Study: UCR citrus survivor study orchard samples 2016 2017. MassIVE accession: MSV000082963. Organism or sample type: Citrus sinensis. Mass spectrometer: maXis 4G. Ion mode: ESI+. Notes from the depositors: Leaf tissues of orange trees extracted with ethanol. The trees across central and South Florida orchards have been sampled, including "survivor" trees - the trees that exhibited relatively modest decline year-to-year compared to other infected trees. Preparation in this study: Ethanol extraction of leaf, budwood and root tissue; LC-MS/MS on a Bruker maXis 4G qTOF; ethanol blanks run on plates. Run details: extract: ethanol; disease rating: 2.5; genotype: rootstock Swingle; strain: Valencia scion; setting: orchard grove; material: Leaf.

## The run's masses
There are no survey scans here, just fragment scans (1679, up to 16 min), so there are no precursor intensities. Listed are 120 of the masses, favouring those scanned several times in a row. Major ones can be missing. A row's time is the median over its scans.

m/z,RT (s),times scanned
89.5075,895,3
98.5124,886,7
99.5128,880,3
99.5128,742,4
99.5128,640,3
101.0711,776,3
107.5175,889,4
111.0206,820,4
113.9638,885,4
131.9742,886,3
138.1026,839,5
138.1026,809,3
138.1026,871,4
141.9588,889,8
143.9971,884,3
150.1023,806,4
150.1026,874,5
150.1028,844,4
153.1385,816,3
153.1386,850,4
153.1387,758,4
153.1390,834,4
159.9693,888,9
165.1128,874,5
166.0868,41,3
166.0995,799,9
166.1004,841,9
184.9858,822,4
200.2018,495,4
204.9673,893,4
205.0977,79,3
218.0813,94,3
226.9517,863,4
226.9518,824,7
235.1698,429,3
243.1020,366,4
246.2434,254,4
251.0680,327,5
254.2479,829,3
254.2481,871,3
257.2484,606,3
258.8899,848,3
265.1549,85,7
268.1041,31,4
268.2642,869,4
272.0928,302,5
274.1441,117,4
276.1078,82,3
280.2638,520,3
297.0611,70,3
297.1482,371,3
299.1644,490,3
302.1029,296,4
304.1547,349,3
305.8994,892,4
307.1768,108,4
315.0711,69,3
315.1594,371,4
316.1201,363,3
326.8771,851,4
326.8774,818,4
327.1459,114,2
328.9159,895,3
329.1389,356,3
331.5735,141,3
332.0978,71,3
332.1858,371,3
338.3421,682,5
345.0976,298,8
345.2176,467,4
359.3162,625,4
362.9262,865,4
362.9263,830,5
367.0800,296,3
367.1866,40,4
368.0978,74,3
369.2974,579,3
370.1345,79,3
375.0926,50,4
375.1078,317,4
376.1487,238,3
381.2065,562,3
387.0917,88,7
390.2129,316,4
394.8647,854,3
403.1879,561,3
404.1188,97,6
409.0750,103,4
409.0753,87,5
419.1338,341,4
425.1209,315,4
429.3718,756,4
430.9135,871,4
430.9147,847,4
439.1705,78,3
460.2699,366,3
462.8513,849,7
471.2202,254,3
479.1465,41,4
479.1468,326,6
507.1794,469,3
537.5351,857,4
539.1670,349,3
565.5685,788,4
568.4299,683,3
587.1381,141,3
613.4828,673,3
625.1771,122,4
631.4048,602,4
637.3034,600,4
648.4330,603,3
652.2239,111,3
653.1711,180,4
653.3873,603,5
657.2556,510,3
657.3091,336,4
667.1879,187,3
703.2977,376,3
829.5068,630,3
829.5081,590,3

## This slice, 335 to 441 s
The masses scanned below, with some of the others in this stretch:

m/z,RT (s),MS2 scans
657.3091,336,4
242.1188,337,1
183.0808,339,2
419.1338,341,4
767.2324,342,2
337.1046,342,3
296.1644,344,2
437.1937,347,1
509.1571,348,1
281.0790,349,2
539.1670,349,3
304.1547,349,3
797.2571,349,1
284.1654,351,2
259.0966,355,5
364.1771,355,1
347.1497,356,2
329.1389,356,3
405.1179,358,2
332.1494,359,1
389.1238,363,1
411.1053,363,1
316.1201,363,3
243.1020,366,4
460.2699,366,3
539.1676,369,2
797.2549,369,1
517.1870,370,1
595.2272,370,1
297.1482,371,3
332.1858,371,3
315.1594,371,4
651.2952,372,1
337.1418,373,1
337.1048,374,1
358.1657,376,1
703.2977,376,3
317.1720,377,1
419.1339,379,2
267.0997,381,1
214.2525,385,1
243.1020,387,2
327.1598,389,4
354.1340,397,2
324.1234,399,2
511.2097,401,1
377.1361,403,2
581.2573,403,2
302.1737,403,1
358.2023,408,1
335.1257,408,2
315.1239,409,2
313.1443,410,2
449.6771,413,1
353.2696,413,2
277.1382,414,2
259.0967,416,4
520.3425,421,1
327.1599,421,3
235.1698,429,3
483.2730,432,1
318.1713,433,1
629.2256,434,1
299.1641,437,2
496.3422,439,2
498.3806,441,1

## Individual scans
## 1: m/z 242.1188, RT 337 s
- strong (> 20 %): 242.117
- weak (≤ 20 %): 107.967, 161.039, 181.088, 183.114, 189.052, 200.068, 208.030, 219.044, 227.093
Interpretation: Ion formula C15H16NO2+; adduct and structure open. A better scan would help confirm this.

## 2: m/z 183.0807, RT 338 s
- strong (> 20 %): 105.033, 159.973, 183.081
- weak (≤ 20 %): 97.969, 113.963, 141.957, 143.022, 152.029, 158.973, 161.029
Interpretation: C13H10O, seen as [M+H]+; assigned to Benzophenone, O=C(c1ccccc1)c1ccccc1.

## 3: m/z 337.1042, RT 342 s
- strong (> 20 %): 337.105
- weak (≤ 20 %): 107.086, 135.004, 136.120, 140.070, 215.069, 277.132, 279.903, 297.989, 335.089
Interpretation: Ion formula probably C18H18NaO5+. This ion alone may not settle the call.

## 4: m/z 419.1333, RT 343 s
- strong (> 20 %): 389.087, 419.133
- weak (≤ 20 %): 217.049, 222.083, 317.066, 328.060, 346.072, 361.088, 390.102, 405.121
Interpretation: C21H23O9+; most likely C21H22O9 as [M+H]+. No structure assigned. Confidence 0.84.
Peak formulas, by exact mass:
- 217.049: C12H9O4+
- 317.066: C16H13O7+
- 389.087: C19H17O9+ (C2H6 lost)
- 419.133: C21H23O9+ precursor

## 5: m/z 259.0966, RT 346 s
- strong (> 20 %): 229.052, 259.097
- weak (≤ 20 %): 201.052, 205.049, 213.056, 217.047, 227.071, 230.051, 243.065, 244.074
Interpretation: Ion formula C15H15O4+; adduct and structure open. A better scan would help confirm this.

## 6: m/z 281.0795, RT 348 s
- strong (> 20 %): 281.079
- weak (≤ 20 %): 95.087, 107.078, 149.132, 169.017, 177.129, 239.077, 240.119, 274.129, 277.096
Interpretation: Ion formula probably C15H14NaO4+. A better scan would help confirm this.

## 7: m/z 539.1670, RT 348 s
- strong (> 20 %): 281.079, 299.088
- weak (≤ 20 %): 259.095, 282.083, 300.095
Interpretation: Ion formula C30H28NaO8+; adduct and structure open. A better scan would help confirm this. Confidence 0.90.
Peak formulas, by exact mass:
- 281.079: C15H14NaO4+

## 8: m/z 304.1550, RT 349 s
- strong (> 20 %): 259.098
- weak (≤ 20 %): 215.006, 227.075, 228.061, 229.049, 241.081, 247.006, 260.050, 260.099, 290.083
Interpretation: Ion formula probably C17H22NO4+. Confidence 0.73.
Peak formulas, by exact mass:
- 259.098: C15H15O4+ (C2H7N lost)

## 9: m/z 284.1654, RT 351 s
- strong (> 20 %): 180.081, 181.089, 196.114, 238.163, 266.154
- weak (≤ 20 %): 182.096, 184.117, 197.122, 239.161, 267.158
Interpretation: C18H22NO2+; most likely C18H21NO2 as [M+H]+. No structure assigned. A better scan would help confirm this. Confidence 0.76.
Peak formulas, by exact mass:
- 180.081: C13H10N+
- 181.089: C13H11N+•
- 182.096: C13H12N+
- 266.154: C18H20NO+ (H2O lost)

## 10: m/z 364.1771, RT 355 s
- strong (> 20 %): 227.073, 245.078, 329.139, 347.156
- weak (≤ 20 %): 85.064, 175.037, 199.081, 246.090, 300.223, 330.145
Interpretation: Ion formula probably C19H26NO6+. A better scan would help confirm this. Much of the strong signal is not assigned to this ion.

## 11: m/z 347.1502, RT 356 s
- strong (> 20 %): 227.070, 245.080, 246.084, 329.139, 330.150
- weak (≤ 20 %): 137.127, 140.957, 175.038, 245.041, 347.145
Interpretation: Ion formula probably C19H23O6+. Confidence 0.57.
Peak formulas, by exact mass:
- 227.070: C14H11O3+
- 245.080: C14H13O4+
- 329.139: C19H21O5+ (H2O lost)
Candidates for C19H22O6 [M+H]+, with the chance of each:
- 0.15 CC(C)CC(=O)OC1C(O)c2c(ccc3ccc(=O)oc23)OC1(C)C
- 0.11 CC1(C)Oc2ccc3ccc(=O)oc3c2C(O)C1OC1CCCCO1
- 0.04 CC(C)CC(=O)OC1c2c(ccc3ccc(=O)oc23)OC(C)(C)C1O
- 0.70 other

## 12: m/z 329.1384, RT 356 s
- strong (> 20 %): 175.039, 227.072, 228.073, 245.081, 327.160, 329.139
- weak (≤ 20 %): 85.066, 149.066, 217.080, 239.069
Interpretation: C19H21O5+; most likely C19H20O5 as [M+H]+. No structure assigned. Confidence 0.84.
Peak formulas, by exact mass:
- 85.066: C5H9O+
- 175.039: C10H7O3+
- 227.072: C14H11O3+
- 245.081: C14H13O4+ (C5H8O lost)
- 329.139: C19H21O5+ precursor
Candidates, with the chance of each:
- 0.06 CC1(C)Oc2ccc3ccc(=O)oc3c2C(O)C1OC1CCCCO1 as [M+H-H2O]+
- 0.05 CC=C(C)C(=O)C1c2c(ccc3ccc(=O)oc23)OC(C)(C)C1O as [M+H]+
- 0.89 other

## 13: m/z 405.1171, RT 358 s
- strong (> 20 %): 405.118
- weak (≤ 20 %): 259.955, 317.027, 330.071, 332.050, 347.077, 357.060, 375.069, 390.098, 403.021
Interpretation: Ion formula C20H21O9+; adduct and structure open. A better scan would help confirm this.

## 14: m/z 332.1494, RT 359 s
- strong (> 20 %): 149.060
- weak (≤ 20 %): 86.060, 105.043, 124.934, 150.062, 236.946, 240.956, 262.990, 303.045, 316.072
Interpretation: Ion formula C18H22NO5+; adduct and structure open. A better scan would help confirm this. Confidence 0.91.
Peak formulas, by exact mass:
- 86.060: C4H8NO+
- 149.060: C9H9O2+

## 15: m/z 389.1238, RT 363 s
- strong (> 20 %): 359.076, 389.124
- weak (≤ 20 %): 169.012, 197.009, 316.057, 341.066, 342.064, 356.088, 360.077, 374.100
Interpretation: [M+H]+ of C20H20O8: 5-Demethylnobiletin, COc1ccc(-c2cc(=O)c3c(O)c(OC)c(OC)c(OC)c3o2)cc1OC, or an isomer much like it. Confidence 0.98.
Peak formulas, by exact mass:
- 197.009: C8H5O6+
- 341.066: C18H13O7+
- 359.076: C18H15O8+ (C2H6 lost)
- 374.100: C19H18O8+•
- 389.124: C20H21O8+ precursor
Candidates for C20H20O8 [M+H]+, with the chance of each:
- 0.42 5-Demethylnobiletin, COc1ccc(-c2cc(=O)c3c(O)c(OC)c(OC)c(OC)c3o2)cc1OC
- 0.07 UNII-8YB4C23QVN, COc1ccc(-c2cc(=O)c3c(OC)c(OC)c(O)c(OC)c3o2)cc1OC
- 0.51 other

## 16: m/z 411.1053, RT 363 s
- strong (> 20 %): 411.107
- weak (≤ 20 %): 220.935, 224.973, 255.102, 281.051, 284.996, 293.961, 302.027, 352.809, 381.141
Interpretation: Appears at about the same time as scan 15, and the two masses fit one molecule, C20H20O8, as [M+H]+ there and [M+Na]+ here. So this ion is probably C20H20NaO8+.

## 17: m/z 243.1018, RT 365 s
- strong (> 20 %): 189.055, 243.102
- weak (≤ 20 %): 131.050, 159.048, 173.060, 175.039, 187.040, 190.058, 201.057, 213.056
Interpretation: Ion formula C15H15O3+; adduct and structure open. A better scan would help confirm this. Confidence 0.97.
Peak formulas, by exact mass:
- 131.050: C9H7O+
- 173.060: C11H9O2+ (C4H6O lost)
- 175.039: C10H7O3+ (C5H8 lost)
- 187.040: C11H7O3+ (C4H8 lost)
- 189.055: C11H9O3+ (C4H6 lost)
- 213.056: C13H9O3+ (C2H6 lost)
- 243.102: C15H15O3+ precursor
Candidates, with the chance of each:
- 0.18 Auraptenol, C=C(C)C(O)Cc1c(OC)ccc2ccc(=O)oc12 as [M+H-H2O]+
- 0.07 Meranzin, COc1ccc2ccc(=O)oc2c1CC(O)C(C)(C)O as [M+H-2H2O]+
- 0.04 Micromarin F, COc1ccc2ccc(=O)oc2c1CC=C(C)CO as [M+H-H2O]+
- 0.71 other

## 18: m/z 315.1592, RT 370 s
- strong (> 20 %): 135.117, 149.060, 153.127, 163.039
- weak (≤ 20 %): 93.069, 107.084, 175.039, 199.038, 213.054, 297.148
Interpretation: C19H23O4+; most likely C19H22O4 as [M+H]+. No structure assigned. Confidence 0.72.
Peak formulas, by exact mass:
- 93.069: C7H9+
- 135.117: C10H15+
- 149.060: C9H9O2+
- 153.127: C10H17O+
- 163.039: C9H7O3+
- 175.039: C10H7O3+
- 213.054: C13H9O3+
- 297.148: C19H21O3+ (H2O lost)
Candidates, with the chance of each:
- 0.12 CC(=CCOc1ccc2ccc(=O)oc2c1)CCC1OC1(C)C as [M+H]+
- 0.12 Marmin, CC(=CCOc1ccc2ccc(=O)oc2c1)CCC(O)C(C)(C)O as [M+H-H2O]+
- 0.06 C=C(C)C(O)CCC(C)=CCOc1ccc2ccc(=O)oc2c1 as [M+H]+
- 0.03 7-(8-hydroxy-3,7-dimethylocta-2,6-dienoxy)chromen-2-one, CC(=CCCC(C)=CCOc1ccc2ccc(=O)oc2c1)CO as [M+H]+
- 0.67 other

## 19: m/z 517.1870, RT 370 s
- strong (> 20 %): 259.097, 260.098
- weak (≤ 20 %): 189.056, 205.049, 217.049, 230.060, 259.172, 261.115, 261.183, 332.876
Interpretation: Ion formula probably C30H29O8+. A better scan would help confirm this. Confidence 0.83.
Peak formulas, by exact mass:
- 189.056: C11H9O3+
- 259.097: C15H15O4+

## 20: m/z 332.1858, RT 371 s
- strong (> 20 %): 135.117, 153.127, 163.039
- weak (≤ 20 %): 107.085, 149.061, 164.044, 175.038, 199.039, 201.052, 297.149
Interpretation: Comes out with scan 18, and the two masses fit one molecule, C19H22O4, as [M+H]+ there and [M+NH4]+ here. So this ion is probably C19H26NO4+.
Peak formulas, by exact mass:
- 135.117: C10H15+
- 149.061: C9H9O2+
- 153.127: C10H17O+
- 163.039: C9H7O3+
- 175.038: C10H7O3+
- 297.149: C19H21O3+ (H2O + NH3 lost)

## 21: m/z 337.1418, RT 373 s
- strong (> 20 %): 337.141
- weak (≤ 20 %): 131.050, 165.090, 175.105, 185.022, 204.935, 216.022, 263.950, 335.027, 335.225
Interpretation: Elutes with scan 18, and the two masses fit one molecule, C19H22O4, as [M+H]+ there and [M+Na]+ here. The ion is then C19H22NaO4+.

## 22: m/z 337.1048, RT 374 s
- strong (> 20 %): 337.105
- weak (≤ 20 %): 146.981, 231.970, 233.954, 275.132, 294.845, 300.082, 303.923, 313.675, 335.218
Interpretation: Ion formula probably C18H18NaO5+. Possibly formed in the source.

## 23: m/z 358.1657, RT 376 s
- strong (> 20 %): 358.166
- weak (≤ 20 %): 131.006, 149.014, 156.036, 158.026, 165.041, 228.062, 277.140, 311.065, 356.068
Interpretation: Ion formula probably C20H24NO5+. A better scan would help confirm this.

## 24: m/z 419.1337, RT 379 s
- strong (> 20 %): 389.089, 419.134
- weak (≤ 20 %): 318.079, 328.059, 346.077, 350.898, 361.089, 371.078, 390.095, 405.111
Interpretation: C21H23O9+; most likely C21H22O9 as [M+H]+. No structure assigned.

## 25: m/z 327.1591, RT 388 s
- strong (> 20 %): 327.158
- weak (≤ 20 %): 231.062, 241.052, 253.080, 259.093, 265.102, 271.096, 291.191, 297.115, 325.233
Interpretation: C20H23O4+; most likely C20H22O4 as [M+H]+. No structure assigned.

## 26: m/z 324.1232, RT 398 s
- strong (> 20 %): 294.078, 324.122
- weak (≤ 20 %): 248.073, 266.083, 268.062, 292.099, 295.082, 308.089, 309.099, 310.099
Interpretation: Ion formula C19H18NO4+; adduct and structure open. A better scan would help confirm this. Confidence 0.90.
Peak formulas, by exact mass:
- 268.062: C15H10NO4+ (C4H8 lost)
- 294.078: C17H12NO4+ (C2H6 lost)
- 324.122: C19H18NO4+ precursor

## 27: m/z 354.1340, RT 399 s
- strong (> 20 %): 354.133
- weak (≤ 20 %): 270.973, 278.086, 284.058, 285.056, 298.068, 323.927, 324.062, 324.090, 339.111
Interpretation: Ion formula probably C20H20NO5+.

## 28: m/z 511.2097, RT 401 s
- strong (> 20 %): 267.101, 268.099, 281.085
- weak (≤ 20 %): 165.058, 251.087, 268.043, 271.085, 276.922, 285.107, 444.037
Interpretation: Ion formula C30H32NaO6+; adduct and structure open. A better scan would help confirm this. Much of the strong signal is not assigned to this ion.

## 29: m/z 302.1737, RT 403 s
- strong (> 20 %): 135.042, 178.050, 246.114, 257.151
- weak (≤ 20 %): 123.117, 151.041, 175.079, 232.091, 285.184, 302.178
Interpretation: Ion formula C18H24NO3+; adduct and structure open. A better scan would help confirm this.

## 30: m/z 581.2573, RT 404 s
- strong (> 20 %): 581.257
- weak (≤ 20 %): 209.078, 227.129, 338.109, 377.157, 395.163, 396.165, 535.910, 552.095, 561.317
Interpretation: Ion formula probably C27H42NaO12+.

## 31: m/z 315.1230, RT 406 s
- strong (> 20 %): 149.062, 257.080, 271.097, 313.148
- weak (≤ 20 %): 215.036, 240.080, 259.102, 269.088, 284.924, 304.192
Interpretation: Ion formula probably C18H19O5+. Much of the strong signal is not assigned to this ion.

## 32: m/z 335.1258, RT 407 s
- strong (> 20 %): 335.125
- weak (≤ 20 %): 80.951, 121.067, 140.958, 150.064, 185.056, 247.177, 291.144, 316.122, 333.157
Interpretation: Ion formula C19H20NaO4+; adduct and structure open. This ion alone may not settle the call.

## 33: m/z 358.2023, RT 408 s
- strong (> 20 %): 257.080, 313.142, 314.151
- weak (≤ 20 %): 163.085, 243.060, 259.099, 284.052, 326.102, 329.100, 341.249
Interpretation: Ion formula probably C21H28NO4+. A better scan would help confirm this.

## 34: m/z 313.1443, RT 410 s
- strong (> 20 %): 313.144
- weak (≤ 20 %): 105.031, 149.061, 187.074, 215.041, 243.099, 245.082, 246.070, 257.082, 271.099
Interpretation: C19H21O4+; most likely C19H20O4 as [M+H]+. No structure assigned.

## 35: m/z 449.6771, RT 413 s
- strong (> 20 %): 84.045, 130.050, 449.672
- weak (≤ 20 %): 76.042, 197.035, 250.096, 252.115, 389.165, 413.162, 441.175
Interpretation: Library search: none. No formula scored well. Small ions: 130.050 C5H8NO3+, 84.045 C4H6NO+.

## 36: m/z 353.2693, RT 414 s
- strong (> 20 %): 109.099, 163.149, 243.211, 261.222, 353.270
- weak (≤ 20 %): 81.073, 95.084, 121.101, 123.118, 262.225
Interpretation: A weak lead: MG 18:3, C21H36O4, [M+H]+. Confidence 0.56.
Peak formulas, by exact mass:
- 121.101: C9H13+
- 123.118: C9H15+
- 163.149: C12H19+
- 243.211: C18H27+
- 261.222: C18H29O+ (C3H8O3 lost)
- 353.270: C21H37O4+ precursor

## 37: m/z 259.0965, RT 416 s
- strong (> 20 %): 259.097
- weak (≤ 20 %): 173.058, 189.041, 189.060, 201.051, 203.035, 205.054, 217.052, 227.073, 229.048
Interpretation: Ion formula C15H15O4+; adduct and structure open.

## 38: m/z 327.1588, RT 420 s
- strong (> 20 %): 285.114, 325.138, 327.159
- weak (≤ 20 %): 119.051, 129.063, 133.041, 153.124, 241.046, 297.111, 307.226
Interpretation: Ion formula probably C20H23O4+. A better scan would help confirm this. Much of the strong signal is not assigned to this ion.

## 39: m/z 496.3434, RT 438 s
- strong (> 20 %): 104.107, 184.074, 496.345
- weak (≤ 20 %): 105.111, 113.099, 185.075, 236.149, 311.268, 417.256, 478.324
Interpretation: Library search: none. No formula scored well. Small ions: 104.107 C5H14NO+.

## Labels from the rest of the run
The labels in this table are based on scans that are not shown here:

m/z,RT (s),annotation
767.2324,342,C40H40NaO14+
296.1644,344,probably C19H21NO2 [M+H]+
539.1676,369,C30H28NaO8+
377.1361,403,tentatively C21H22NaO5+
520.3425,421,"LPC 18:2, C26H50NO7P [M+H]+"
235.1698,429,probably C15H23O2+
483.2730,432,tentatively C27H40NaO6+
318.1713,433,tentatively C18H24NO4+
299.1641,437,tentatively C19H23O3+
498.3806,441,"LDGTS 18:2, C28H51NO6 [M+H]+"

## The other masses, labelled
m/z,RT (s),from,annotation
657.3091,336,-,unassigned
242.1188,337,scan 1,probably C15H16NO2+
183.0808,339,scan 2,"likely Benzophenone, C13H10O [M+H]+, usually a lab contaminant"
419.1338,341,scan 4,probably C21H22O9 [M+H]+
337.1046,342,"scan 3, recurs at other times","tentatively C18H18NaO5+ (perhaps background, or a peak's tail)"
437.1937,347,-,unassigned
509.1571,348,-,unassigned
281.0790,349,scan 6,tentatively C15H14NaO4+
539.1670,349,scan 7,probably C30H28NaO8+
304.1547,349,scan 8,tentatively C17H22NO4+
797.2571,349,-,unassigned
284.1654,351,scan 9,probably C18H21NO2 [M+H]+
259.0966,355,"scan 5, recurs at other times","probably C15H15O4+ (perhaps background, or a peak's tail)"
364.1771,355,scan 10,tentatively C19H26NO6+ (the spectrum may be mixed)
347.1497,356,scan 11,tentatively C19H23O6+
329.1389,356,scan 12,probably C19H20O5 [M+H]+
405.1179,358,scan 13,probably C20H21O9+
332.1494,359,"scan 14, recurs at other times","probably C18H22NO5+ (perhaps background, or a peak's tail)"
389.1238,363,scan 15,"5-Demethylnobiletin or an isomer, C20H20O8 [M+H]+"
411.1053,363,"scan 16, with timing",probably [M+Na]+ of the molecule that gives 389.1238 (5-Demethylnobiletin or an isomer)
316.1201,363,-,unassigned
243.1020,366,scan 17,probably C15H15O3+
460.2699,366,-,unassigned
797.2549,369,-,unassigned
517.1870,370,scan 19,tentatively C30H29O8+
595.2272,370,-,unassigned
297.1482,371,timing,probably [M+H-H2O]+ of the molecule that gives 315.1594 (C19H22O4)
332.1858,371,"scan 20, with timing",probably [M+NH4]+ of the molecule that gives 315.1594 (C19H22O4)
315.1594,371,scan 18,probably C19H22O4 [M+H]+
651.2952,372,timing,probably [2M+Na]+ of the molecule that gives 315.1594 (C19H22O4)
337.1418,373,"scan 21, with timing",probably [M+Na]+ of the molecule that gives 315.1594 (C19H22O4)
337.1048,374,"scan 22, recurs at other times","tentatively C18H18NaO5+ (perhaps background, or a peak's tail)"
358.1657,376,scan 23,tentatively C20H24NO5+
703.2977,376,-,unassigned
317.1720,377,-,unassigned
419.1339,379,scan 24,probably C21H22O9 [M+H]+
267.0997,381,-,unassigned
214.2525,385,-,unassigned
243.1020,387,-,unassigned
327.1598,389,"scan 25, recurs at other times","probably C20H22O4 [M+H]+ (perhaps background, or a peak's tail)"
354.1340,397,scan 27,tentatively C20H20NO5+
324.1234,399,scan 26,probably C19H18NO4+
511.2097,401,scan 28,probably C30H32NaO6+ (the spectrum may be mixed)
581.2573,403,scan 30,tentatively C27H42NaO12+
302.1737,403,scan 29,probably C18H24NO3+
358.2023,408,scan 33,tentatively C21H28NO4+
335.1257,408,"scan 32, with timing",probably [M+Na]+ of the molecule that gives 313.1443 (C19H20O4)
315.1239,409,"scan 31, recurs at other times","tentatively C18H19O5+ (the spectrum may be mixed) (perhaps background, or a peak's tail)"
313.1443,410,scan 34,probably C19H20O4 [M+H]+
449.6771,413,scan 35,unassigned
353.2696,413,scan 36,"tentatively MG 18:3, C21H36O4 [M+H]+"
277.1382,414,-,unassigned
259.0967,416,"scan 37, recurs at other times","probably C15H15O4+ (perhaps background, or a peak's tail)"
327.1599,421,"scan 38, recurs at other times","tentatively C20H23O4+ (the spectrum may be mixed) (perhaps background, or a peak's tail)"
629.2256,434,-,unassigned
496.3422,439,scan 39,unassigned

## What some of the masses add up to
- At 363 s, 2 masses probably come from one molecule, 5-Demethylnobiletin or an isomer (C20H20O8): 389.1238 [M+H]+ and 411.1053 [M+Na]+.
- At 371 s, 5 masses probably come from one molecule, C19H22O4: 315.1594 [M+H]+, 337.1418 [M+Na]+, 332.1858 [M+NH4]+, 297.1482 [M+H-H2O]+ and 651.2952 [2M+Na]+.
- At 410 s, 2 masses probably come from one molecule, C19H20O4: 313.1443 [M+H]+ and 335.1257 [M+Na]+.